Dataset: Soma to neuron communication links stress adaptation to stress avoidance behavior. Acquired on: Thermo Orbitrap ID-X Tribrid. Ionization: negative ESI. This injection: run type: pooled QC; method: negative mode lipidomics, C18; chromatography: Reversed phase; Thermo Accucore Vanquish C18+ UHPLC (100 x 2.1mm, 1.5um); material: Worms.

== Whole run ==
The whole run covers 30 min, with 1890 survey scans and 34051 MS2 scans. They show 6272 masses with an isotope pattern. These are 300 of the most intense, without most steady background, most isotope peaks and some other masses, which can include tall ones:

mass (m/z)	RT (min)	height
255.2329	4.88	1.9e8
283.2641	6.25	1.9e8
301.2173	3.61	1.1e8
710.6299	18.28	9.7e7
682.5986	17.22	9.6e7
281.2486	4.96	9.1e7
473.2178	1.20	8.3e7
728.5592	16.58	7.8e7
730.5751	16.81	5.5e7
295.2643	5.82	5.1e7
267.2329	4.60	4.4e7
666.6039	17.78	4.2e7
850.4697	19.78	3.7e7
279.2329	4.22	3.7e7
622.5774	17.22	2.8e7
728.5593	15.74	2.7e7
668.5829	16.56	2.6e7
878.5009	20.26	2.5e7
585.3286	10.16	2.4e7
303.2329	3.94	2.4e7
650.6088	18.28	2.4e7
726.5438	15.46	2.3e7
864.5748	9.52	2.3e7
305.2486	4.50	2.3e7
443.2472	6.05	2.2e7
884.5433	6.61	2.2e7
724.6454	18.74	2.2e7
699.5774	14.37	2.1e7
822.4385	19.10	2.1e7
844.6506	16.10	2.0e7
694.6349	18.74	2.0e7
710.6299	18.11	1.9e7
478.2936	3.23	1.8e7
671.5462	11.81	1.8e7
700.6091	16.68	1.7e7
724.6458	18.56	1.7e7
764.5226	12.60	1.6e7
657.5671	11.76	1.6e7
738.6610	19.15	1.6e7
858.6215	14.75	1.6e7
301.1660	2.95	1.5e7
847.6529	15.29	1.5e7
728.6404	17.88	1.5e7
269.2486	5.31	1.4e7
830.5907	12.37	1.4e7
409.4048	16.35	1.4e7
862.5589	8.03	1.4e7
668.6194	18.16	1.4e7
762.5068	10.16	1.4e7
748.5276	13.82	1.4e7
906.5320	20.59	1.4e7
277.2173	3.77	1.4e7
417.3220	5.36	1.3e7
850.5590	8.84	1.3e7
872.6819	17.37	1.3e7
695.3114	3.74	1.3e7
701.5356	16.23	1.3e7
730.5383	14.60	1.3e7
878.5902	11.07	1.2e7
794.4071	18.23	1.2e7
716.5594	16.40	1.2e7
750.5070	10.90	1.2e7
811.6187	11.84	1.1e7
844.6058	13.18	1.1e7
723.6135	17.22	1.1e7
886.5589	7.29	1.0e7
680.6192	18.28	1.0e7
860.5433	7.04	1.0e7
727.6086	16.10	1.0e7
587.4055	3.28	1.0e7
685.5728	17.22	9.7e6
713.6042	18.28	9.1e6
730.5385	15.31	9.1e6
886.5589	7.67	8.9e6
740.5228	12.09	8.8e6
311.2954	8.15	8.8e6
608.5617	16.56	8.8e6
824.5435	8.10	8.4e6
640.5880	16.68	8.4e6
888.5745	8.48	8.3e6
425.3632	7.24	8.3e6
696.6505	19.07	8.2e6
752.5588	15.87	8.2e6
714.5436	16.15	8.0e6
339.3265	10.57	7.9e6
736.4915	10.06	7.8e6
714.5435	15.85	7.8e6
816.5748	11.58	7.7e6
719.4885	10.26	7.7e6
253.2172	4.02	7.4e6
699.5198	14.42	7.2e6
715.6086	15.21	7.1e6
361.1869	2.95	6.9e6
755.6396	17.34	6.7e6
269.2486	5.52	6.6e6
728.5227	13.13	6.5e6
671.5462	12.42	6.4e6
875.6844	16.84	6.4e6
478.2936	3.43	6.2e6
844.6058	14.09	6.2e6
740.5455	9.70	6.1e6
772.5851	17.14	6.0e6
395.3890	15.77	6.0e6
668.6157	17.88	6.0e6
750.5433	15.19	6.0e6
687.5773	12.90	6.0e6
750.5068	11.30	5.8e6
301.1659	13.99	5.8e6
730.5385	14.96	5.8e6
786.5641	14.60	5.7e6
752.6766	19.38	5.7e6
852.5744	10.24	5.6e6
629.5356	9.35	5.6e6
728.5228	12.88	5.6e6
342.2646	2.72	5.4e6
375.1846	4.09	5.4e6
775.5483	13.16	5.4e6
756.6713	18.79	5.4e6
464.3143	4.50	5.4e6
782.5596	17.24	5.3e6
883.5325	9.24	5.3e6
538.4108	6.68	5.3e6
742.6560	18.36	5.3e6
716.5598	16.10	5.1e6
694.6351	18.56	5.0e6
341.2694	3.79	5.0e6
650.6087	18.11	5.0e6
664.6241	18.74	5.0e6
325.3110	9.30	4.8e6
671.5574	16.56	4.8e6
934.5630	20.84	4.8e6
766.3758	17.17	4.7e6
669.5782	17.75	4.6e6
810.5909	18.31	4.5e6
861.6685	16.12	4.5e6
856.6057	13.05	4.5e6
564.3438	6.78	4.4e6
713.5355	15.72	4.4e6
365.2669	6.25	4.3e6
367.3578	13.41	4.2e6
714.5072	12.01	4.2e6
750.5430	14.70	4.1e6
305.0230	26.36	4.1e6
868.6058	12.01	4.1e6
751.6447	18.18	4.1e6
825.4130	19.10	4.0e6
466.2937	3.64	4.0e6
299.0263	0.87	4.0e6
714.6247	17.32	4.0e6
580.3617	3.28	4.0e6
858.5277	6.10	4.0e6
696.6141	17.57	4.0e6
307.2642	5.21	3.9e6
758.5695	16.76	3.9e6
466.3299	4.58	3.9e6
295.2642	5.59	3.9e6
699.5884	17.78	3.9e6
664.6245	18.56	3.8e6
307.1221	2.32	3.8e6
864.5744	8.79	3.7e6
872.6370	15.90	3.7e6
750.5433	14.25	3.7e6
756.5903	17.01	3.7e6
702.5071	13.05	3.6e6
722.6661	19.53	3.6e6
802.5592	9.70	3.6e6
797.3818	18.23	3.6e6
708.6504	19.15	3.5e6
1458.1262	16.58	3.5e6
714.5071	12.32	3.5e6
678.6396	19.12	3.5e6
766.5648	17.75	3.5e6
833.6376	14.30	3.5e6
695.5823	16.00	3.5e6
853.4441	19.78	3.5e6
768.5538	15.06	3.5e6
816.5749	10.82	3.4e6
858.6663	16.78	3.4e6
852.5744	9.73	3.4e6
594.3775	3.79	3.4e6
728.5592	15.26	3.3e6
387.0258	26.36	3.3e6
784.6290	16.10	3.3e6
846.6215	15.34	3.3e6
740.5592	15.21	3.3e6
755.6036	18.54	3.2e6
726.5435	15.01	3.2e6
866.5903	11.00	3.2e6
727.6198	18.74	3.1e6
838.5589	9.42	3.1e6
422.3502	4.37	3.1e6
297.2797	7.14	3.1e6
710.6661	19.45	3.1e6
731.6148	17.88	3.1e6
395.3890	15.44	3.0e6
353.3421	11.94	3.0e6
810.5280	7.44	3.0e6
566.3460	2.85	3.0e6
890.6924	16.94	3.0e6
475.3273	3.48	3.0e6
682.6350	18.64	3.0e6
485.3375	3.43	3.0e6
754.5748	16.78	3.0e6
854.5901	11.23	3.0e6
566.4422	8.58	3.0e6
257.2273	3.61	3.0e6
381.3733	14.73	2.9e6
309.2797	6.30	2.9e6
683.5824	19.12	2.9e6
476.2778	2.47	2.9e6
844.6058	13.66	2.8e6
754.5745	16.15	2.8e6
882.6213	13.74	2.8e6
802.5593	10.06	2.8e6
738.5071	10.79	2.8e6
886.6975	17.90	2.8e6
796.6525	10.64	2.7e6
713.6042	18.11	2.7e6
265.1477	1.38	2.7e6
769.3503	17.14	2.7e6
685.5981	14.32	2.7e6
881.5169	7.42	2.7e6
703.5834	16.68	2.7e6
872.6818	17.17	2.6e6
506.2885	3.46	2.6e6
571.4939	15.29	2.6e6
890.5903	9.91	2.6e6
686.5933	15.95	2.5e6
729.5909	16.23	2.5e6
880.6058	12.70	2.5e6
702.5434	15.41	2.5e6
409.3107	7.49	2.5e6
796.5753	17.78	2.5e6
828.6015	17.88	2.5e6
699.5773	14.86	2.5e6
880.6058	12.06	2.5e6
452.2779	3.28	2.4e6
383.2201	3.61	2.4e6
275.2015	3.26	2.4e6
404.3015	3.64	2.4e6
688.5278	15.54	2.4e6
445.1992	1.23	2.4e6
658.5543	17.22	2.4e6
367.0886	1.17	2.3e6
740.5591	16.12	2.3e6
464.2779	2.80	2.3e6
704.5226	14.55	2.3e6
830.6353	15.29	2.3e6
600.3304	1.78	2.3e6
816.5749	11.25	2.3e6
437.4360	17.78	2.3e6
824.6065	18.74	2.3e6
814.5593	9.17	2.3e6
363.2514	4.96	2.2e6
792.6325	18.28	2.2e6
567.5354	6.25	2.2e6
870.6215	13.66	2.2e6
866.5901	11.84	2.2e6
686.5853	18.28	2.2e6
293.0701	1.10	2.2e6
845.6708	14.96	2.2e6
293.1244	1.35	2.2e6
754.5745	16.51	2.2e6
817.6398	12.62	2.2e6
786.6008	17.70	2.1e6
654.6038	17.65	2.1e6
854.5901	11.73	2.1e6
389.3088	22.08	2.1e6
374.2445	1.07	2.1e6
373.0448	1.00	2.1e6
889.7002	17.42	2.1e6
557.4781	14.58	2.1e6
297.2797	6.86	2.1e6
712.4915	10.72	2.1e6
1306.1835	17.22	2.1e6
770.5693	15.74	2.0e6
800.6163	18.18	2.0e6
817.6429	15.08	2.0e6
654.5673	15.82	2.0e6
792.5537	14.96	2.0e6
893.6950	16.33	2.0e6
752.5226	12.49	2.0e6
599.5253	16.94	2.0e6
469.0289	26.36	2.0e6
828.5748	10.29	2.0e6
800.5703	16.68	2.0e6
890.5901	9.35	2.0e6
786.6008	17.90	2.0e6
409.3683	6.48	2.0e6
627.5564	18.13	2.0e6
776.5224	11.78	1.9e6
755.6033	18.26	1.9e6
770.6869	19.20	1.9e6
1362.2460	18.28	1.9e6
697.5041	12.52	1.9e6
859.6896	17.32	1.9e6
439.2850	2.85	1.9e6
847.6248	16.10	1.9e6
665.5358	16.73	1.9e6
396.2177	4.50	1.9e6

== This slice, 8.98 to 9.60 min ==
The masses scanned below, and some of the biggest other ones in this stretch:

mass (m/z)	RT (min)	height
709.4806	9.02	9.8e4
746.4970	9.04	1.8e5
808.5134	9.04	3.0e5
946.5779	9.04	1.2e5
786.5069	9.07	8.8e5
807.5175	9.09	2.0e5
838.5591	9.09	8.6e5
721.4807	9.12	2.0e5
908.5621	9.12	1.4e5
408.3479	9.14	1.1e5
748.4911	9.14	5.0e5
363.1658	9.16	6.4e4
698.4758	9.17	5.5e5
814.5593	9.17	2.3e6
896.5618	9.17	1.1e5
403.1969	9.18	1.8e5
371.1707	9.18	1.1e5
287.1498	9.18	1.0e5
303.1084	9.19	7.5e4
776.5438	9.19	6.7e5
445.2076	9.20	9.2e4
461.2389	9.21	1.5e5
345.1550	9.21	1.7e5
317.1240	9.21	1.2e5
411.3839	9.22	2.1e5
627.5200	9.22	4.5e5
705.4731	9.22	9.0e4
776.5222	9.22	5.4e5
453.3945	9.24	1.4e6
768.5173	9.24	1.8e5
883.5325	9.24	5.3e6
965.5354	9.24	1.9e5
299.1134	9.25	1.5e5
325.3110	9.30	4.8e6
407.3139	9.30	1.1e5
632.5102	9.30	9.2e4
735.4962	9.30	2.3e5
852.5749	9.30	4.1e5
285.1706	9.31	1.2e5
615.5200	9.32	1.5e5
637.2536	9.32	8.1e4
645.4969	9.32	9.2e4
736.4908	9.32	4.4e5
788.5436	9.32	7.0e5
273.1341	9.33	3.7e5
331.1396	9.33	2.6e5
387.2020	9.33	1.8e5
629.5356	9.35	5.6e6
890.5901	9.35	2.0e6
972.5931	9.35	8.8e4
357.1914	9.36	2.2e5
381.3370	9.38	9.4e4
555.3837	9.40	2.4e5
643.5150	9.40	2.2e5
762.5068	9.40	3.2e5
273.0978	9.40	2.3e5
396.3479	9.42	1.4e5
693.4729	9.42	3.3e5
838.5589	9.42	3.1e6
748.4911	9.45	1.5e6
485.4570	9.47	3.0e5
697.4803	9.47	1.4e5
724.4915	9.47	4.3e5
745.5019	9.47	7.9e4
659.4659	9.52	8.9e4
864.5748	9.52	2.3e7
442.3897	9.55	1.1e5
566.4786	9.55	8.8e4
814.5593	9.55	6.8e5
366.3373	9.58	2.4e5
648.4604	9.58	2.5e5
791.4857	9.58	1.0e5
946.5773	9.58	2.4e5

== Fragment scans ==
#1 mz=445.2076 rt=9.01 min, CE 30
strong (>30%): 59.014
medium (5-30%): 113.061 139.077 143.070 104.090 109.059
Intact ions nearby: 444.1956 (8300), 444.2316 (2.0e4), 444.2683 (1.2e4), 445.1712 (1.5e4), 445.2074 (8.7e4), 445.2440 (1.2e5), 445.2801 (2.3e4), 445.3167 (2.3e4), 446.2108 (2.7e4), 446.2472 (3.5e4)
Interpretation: Ion formula C21H33O10-; adduct and structure open. This scan alone may not settle the call. The spectrum may be mixed.
Assigned peaks:
  m/z 59.014 C2H3O2-
  m/z 113.061 C6H9O2-
  m/z 139.077 C8H11O2-

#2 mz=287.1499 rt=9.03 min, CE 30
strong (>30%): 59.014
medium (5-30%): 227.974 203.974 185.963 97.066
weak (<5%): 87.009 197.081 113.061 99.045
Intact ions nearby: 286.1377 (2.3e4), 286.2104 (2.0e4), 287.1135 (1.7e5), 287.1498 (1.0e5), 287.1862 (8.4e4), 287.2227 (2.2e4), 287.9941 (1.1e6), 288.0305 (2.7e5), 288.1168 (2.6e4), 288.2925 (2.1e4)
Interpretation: Ion formula probably C14H23O6-. The spectrum may be mixed.
Assigned peaks:
  m/z 59.014 C2H3O2-
  m/z 87.009 C3H3O3-
  m/z 97.066 C6H9O-
  m/z 99.045 C5H7O2-
  m/z 113.061 C6H9O2-
  m/z 197.081 C10H13O4- loss of C4H10O2

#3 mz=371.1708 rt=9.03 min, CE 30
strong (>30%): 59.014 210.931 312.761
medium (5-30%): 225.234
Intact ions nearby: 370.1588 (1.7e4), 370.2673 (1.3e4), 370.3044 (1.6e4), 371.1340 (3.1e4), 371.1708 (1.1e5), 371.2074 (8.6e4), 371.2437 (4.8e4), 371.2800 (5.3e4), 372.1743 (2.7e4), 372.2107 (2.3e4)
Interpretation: Ion formula probably C18H27O8-. The spectrum may be mixed.
Assigned peaks:
  m/z 59.014 C2H3O2-

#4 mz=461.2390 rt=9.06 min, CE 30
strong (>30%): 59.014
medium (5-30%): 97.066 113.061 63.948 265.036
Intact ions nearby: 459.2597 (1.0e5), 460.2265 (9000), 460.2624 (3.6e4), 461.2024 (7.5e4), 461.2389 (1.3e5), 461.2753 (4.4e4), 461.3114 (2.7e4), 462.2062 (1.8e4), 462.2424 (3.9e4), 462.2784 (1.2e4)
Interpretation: Ion formula C22H37O10-; adduct and structure open. This scan alone may not settle the call. The spectrum may be mixed.
Assigned peaks:
  m/z 59.014 C2H3O2-
  m/z 97.066 C6H9O-
  m/z 113.061 C6H9O2-

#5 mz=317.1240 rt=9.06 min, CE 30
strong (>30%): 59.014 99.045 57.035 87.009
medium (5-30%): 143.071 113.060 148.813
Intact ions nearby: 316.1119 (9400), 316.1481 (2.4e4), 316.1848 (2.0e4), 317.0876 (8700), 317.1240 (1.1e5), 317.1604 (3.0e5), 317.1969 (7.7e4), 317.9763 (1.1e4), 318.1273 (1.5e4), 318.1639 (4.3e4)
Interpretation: Ion formula probably C14H21O8-. The spectrum may be mixed.
Assigned peaks:
  m/z 57.035 C3H5O-
  m/z 59.014 C2H3O2-
  m/z 87.009 C3H3O3-
  m/z 99.045 C5H7O2-
  m/z 113.060 C6H9O2-
  m/z 143.071 C7H11O3-

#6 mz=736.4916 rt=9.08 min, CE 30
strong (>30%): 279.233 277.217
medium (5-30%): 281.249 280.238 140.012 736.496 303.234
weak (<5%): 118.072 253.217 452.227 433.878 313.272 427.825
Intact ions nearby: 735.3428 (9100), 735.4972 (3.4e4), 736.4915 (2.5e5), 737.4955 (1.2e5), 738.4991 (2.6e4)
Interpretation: Fragments are those of a phosphatidylethanolamine. Mass fits PE 18:2_18:3, C41H72NO8P, as [M-H]-.
Assigned peaks:
  m/z 140.012 C2H7NO4P-
  m/z 277.217 C18H29O2-
  m/z 279.233 C18H31O2-
  m/z 281.249 C18H33O2-
  m/z 303.234 C20H31O2-
  m/z 736.496 C41H71NO8P- precursor

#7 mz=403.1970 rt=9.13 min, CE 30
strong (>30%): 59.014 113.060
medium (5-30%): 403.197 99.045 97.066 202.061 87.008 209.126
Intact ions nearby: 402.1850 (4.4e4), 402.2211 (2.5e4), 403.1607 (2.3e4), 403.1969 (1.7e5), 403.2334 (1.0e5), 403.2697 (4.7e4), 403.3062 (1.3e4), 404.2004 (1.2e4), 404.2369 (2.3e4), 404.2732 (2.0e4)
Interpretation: Ion formula probably C19H31O9-. The spectrum may be mixed.
Assigned peaks:
  m/z 59.014 C2H3O2-
  m/z 87.008 C3H3O3-
  m/z 97.066 C6H9O-
  m/z 99.045 C5H7O2-
  m/z 113.060 C6H9O2-
  m/z 403.197 C19H31O9- precursor

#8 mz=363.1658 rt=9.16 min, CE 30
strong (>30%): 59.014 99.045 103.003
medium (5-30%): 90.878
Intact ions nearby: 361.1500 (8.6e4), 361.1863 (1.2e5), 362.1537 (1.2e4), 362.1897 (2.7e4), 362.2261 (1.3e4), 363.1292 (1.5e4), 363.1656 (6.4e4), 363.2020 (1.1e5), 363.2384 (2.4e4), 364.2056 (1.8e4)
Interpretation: Ion formula C16H27O9-; adduct and structure open. This ion alone may not settle the call.
Assigned peaks:
  m/z 59.014 C2H3O2-
  m/z 99.045 C5H7O2-
  m/z 103.003 C3H3O4-

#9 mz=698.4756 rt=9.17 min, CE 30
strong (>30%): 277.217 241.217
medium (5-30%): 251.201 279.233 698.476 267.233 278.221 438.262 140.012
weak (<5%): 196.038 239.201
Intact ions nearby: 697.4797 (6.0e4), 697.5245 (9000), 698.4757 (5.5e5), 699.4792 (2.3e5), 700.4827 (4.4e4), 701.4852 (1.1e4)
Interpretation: The fragments point to phosphatidylethanolamine: PE 15:0_18:3, C38H70NO8P, [M-H]-. Chain lengths come from the fragments; sn-positions and double-bond positions are open.
Assigned peaks:
  m/z 140.012 C2H7NO4P-
  m/z 241.217 C15H29O2-
  m/z 251.201 C16H27O2-
  m/z 267.233 C17H31O2-
  m/z 277.217 C18H29O2-
  m/z 279.233 C18H31O2-
  m/z 438.262 C20H41NO7P-
  m/z 698.476 C38H69NO8P- precursor

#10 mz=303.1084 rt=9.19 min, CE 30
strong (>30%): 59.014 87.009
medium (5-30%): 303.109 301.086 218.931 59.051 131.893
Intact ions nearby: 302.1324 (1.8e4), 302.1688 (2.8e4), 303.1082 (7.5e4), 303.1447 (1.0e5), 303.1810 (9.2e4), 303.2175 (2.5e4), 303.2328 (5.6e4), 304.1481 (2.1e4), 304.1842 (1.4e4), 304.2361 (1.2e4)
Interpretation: Ion formula probably C13H19O8-. The spectrum may be mixed.
Assigned peaks:
  m/z 59.014 C2H3O2-
  m/z 59.051 C3H7O-
  m/z 87.009 C3H3O3-
  m/z 303.109 C13H19O8- precursor

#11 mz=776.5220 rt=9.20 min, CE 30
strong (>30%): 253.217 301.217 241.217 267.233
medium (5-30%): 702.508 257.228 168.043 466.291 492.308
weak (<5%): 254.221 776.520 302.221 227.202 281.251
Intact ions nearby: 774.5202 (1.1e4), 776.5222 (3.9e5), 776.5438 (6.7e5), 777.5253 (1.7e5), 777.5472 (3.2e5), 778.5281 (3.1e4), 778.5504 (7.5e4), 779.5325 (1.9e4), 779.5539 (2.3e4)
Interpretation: Ion C44H75NO8P-, likely [M-H]- of C44H76NO8P; structure open. Likely class: Glycerophospholipids.
Assigned peaks:
  m/z 168.043 C4H11NO4P-
  m/z 241.217 C15H29O2-
  m/z 253.217 C16H29O2-
  m/z 257.228 C19H29-
  m/z 267.233 C17H31O2-
  m/z 301.217 C20H29O2-
  m/z 492.308 C24H47NO7P-
  m/z 776.520 C44H75NO8P- precursor

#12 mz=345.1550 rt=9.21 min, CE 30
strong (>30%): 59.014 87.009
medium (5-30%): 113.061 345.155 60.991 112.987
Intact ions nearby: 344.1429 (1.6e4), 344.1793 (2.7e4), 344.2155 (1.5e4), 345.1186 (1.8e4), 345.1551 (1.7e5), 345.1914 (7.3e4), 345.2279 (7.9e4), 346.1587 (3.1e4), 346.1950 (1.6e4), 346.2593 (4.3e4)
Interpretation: Ion formula C16H25O8-; adduct and structure open.
Assigned peaks:
  m/z 59.014 C2H3O2-
  m/z 87.009 C3H3O3-
  m/z 112.987 C4HO4-
  m/z 113.061 C6H9O2-
  m/z 345.155 C16H25O8- precursor

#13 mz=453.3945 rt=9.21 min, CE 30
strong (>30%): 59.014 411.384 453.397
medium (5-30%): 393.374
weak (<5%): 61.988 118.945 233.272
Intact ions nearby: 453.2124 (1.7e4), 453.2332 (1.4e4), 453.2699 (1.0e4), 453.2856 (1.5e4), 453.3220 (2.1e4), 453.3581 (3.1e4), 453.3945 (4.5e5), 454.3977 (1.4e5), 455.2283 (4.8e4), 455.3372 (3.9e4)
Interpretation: Ion formula C28H53O4-; adduct and structure open. Likely class: Fatty Acyls.
Assigned peaks:
  m/z 59.014 C2H3O2-
  m/z 393.374 C26H49O2- loss of C2H4O2
  m/z 411.384 C26H51O3- loss of C2H2O
  m/z 453.397 C28H53O4- precursor

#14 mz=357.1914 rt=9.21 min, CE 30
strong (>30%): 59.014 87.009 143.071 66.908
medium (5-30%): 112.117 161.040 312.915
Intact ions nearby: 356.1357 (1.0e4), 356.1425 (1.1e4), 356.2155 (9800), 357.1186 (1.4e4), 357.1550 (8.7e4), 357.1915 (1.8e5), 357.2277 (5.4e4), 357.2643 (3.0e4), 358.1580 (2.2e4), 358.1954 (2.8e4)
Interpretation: Ion formula C18H29O7-; adduct and structure open.
Assigned peaks:
  m/z 59.014 C2H3O2-
  m/z 87.009 C3H3O3-
  m/z 143.071 C7H11O3-

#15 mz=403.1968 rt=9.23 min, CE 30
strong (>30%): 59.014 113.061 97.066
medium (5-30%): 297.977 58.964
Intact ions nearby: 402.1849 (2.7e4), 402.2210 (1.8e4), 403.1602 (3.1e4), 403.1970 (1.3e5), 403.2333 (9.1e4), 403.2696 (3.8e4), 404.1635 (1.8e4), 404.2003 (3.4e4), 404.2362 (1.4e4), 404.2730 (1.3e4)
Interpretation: Ion formula C19H31O9-; adduct and structure open.
Assigned peaks:
  m/z 59.014 C2H3O2-
  m/z 97.066 C6H9O-
  m/z 113.061 C6H9O2-

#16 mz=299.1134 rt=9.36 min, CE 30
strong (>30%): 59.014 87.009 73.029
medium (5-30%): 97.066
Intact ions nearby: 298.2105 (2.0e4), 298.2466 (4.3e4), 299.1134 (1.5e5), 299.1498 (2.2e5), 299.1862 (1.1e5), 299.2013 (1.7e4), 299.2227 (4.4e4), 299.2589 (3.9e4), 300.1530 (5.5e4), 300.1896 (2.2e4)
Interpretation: Ion formula C14H19O7-; adduct and structure open.
Assigned peaks:
  m/z 59.014 C2H3O2-
  m/z 73.029 C3H5O2-
  m/z 87.009 C3H3O3-
  m/z 97.066 C6H9O-

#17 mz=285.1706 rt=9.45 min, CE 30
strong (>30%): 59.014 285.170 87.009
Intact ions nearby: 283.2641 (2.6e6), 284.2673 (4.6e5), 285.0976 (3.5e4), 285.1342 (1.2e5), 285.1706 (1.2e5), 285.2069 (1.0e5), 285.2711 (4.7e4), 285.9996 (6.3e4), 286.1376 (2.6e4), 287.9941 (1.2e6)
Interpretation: Ion formula C15H25O5-; adduct and structure open.
Assigned peaks:
  m/z 59.014 C2H3O2-
  m/z 87.009 C3H3O3-
  m/z 285.170 C15H25O5- precursor

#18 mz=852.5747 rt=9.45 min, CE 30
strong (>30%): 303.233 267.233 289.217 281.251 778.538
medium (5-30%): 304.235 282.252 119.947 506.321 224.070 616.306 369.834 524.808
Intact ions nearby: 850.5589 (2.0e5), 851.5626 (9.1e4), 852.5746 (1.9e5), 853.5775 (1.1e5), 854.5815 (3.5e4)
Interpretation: Level 3: PC 17:1_20:4 | C45H80NO8P | [M+CH3COO]-. Double-bond positions are not determined.
Assigned peaks:
  m/z 224.070 C7H15NO5P-
  m/z 267.233 C17H31O2-
  m/z 289.217 C19H29O2-
  m/z 303.233 C20H31O2-
  m/z 778.538 C44H77NO8P- loss of C3H6O2

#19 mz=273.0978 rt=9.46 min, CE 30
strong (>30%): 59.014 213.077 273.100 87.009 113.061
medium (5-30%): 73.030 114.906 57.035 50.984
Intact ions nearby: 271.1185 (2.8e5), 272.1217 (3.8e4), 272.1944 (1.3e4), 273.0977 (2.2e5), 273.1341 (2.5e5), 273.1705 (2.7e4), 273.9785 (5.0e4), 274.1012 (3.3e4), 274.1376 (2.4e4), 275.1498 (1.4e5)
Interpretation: Ion formula C12H17O7-; adduct and structure open.
Assigned peaks:
  m/z 57.035 C3H5O-
  m/z 59.014 C2H3O2-
  m/z 73.030 C3H5O2-
  m/z 87.009 C3H3O3-
  m/z 113.061 C6H9O2-
  m/z 213.077 C10H13O5- loss of C2H4O2
  m/z 273.100 C12H17O7- precursor

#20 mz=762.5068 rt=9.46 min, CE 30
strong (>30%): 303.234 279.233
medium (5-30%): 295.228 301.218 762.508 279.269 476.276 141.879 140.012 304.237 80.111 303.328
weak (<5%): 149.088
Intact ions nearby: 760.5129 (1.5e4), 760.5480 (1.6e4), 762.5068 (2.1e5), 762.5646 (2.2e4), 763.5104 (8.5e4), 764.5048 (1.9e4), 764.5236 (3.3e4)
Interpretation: [M-H]- of PE 18:2_20:4, C43H74NO8P (rule-based lipid annotation).
Assigned peaks:
  m/z 140.012 C2H7NO4P-
  m/z 279.233 C18H31O2-
  m/z 279.269 C19H35O-
  m/z 295.228 C18H31O3-
  m/z 301.218 C20H29O2-
  m/z 303.234 C20H31O2-
  m/z 762.508 C43H73NO8P- precursor

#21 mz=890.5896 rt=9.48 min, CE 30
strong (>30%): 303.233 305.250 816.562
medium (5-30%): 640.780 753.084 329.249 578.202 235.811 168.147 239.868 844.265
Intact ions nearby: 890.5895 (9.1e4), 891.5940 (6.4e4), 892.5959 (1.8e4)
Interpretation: Ion C50H85NO10P-, likely [M+CH3COO]- of C48H82NO8P; structure open.
Assigned peaks:
  m/z 303.233 C20H31O2-
  m/z 329.249 C22H33O2-

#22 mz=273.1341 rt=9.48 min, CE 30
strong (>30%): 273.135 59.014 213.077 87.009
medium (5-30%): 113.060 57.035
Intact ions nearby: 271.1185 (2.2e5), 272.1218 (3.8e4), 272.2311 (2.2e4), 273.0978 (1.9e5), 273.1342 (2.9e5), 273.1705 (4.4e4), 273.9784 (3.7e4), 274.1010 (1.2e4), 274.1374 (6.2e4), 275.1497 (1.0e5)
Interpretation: Ion formula C13H21O6-; adduct and structure open.
Assigned peaks:
  m/z 57.035 C3H5O-
  m/z 59.014 C2H3O2-
  m/z 87.009 C3H3O3-
  m/z 113.060 C6H9O2-
  m/z 213.077 C10H13O5- loss of C3H8O
  m/z 273.135 C13H21O6- precursor

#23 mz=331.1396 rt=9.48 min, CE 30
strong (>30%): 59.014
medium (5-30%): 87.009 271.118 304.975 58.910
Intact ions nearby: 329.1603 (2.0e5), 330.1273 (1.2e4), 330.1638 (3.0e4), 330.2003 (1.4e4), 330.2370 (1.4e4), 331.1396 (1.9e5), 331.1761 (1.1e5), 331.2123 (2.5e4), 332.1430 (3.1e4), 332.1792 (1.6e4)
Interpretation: Ion formula C15H23O8-; adduct and structure open.
Assigned peaks:
  m/z 59.014 C2H3O2-
  m/z 87.009 C3H3O3-
  m/z 271.118 C13H19O6- loss of C2H4O2

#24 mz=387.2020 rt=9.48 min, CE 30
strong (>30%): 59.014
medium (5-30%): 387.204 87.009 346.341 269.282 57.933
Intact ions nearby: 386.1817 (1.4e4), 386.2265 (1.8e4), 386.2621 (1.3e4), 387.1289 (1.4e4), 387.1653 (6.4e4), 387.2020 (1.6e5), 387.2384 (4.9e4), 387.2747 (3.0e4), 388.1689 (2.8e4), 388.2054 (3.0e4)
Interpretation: Ion formula C19H31O8-; adduct and structure open.
Assigned peaks:
  m/z 59.014 C2H3O2-
  m/z 87.009 C3H3O3-
  m/z 387.204 C19H31O8- precursor

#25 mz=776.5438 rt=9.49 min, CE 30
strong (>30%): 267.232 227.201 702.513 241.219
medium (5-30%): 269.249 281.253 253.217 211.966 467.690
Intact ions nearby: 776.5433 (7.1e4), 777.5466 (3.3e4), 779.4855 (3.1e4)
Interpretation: Ion C41H79NO10P-, likely [M+CH3COO]- of C39H76NO8P; structure open.
Assigned peaks:
  m/z 227.201 C14H27O2-
  m/z 253.217 C16H29O2-
  m/z 267.232 C17H31O2-
  m/z 269.249 C17H33O2-

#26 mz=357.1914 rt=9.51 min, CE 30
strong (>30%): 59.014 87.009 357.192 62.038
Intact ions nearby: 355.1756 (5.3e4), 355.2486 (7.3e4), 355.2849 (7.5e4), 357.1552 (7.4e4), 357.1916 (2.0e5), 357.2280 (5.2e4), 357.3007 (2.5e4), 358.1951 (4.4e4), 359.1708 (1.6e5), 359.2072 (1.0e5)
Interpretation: Ion formula C18H29O7-; adduct and structure open.
Assigned peaks:
  m/z 59.014 C2H3O2-
  m/z 87.009 C3H3O3-
  m/z 357.192 C18H29O7- precursor

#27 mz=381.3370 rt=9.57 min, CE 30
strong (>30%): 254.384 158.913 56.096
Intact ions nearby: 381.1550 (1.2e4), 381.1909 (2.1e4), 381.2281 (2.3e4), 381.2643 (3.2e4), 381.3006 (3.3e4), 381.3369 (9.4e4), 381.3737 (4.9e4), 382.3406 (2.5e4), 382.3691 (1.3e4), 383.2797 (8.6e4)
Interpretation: Ion formula C24H45O3-; adduct and structure open. Possibly formed in the source. The spectrum may be mixed.

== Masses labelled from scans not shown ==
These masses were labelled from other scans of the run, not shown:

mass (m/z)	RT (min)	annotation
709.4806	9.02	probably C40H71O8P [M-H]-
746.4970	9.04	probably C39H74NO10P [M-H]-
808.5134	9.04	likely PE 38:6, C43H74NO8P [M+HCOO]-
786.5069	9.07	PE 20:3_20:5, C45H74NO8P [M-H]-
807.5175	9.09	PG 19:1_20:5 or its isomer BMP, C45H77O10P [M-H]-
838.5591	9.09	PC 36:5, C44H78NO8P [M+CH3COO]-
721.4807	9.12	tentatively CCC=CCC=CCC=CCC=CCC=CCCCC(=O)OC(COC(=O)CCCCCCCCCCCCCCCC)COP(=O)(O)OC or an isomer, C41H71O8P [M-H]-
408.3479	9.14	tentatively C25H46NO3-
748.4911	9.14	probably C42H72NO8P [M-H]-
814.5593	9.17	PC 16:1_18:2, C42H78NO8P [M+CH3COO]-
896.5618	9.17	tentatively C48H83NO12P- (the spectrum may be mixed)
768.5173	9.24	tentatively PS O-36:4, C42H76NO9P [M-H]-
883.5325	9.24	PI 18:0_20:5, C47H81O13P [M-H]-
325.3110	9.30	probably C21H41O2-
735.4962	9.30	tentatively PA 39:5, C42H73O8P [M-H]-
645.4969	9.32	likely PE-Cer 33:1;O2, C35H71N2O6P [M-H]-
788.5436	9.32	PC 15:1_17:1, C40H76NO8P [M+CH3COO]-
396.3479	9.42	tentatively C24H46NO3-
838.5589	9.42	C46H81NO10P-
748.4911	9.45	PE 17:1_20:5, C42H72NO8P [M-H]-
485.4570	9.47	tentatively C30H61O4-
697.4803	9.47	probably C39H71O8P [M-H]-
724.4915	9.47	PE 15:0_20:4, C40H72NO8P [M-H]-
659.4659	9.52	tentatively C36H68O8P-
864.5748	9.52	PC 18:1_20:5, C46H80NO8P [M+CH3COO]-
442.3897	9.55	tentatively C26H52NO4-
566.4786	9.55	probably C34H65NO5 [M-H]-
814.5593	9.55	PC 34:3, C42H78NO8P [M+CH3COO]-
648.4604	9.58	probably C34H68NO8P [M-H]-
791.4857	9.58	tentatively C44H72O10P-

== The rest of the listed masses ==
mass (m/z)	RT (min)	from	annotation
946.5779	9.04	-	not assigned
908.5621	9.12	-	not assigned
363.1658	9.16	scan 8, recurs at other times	probably C16H27O9- (perhaps background, or a peak's tail)
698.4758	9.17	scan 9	PE 15:0_18:3, C38H70NO8P [M-H]-
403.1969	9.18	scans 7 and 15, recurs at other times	tentatively C19H31O9- (the spectrum may be mixed) (perhaps background, or a peak's tail)
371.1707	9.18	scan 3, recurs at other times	tentatively C18H27O8- (the spectrum may be mixed) (perhaps background, or a peak's tail)
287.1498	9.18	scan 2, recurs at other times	tentatively C14H23O6- (the spectrum may be mixed) (perhaps background, or a peak's tail)
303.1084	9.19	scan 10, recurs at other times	tentatively C13H19O8- (the spectrum may be mixed) (perhaps background, or a peak's tail)
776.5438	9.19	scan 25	probably C39H76NO8P [M+CH3COO]-
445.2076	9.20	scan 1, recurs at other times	probably C21H33O10- (the spectrum may be mixed) (perhaps background, or a peak's tail)
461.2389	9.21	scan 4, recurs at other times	probably C22H37O10- (the spectrum may be mixed) (perhaps background, or a peak's tail)
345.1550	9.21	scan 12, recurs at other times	C16H25O8- (perhaps background, or a peak's tail)
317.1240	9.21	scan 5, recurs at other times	tentatively C14H21O8- (the spectrum may be mixed) (perhaps background, or a peak's tail)
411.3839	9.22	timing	probably an in-source fragment of the molecule that gives 453.3945 (C28H53O4-)
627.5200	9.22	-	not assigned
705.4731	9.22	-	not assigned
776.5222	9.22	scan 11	probably C44H76NO8P [M-H]-
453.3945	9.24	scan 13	C28H53O4-
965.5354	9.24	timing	probably [M-H+CH3COONa]- of the molecule that gives 883.5325 (PI 18:0_20:5)
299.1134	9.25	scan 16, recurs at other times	C14H19O7- (perhaps background, or a peak's tail)
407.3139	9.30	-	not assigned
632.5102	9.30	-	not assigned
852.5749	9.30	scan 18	PC 17:1_20:4, C45H80NO8P [M+CH3COO]-
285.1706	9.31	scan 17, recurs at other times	C15H25O5- (perhaps background, or a peak's tail)
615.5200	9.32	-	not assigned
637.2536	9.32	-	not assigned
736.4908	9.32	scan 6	PE 18:2_18:3, C41H72NO8P [M-H]-
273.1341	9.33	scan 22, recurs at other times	C13H21O6- (perhaps background, or a peak's tail)
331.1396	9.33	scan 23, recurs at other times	C15H23O8- (perhaps background, or a peak's tail)
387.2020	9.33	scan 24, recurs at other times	C19H31O8- (perhaps background, or a peak's tail)
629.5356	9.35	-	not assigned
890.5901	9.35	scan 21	probably C48H82NO8P [M+CH3COO]-
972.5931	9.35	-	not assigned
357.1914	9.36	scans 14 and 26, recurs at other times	C18H29O7- (perhaps background, or a peak's tail)
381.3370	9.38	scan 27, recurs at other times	probably C24H45O3- (the spectrum may be mixed) (perhaps background, or a peak's tail)
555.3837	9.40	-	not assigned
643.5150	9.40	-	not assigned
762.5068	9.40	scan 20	PE 18:2_20:4, C43H74NO8P [M-H]-
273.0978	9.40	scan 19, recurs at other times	C12H17O7- (perhaps background, or a peak's tail)
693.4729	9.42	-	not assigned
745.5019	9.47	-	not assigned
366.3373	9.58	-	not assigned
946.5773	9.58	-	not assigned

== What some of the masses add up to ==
- At 9.24 min, 2 masses probably come from one molecule, PI 18:0_20:5 (C47H81O13P): 883.5325 [M-H]- and 965.5354 [M-H+CH3COONa]-.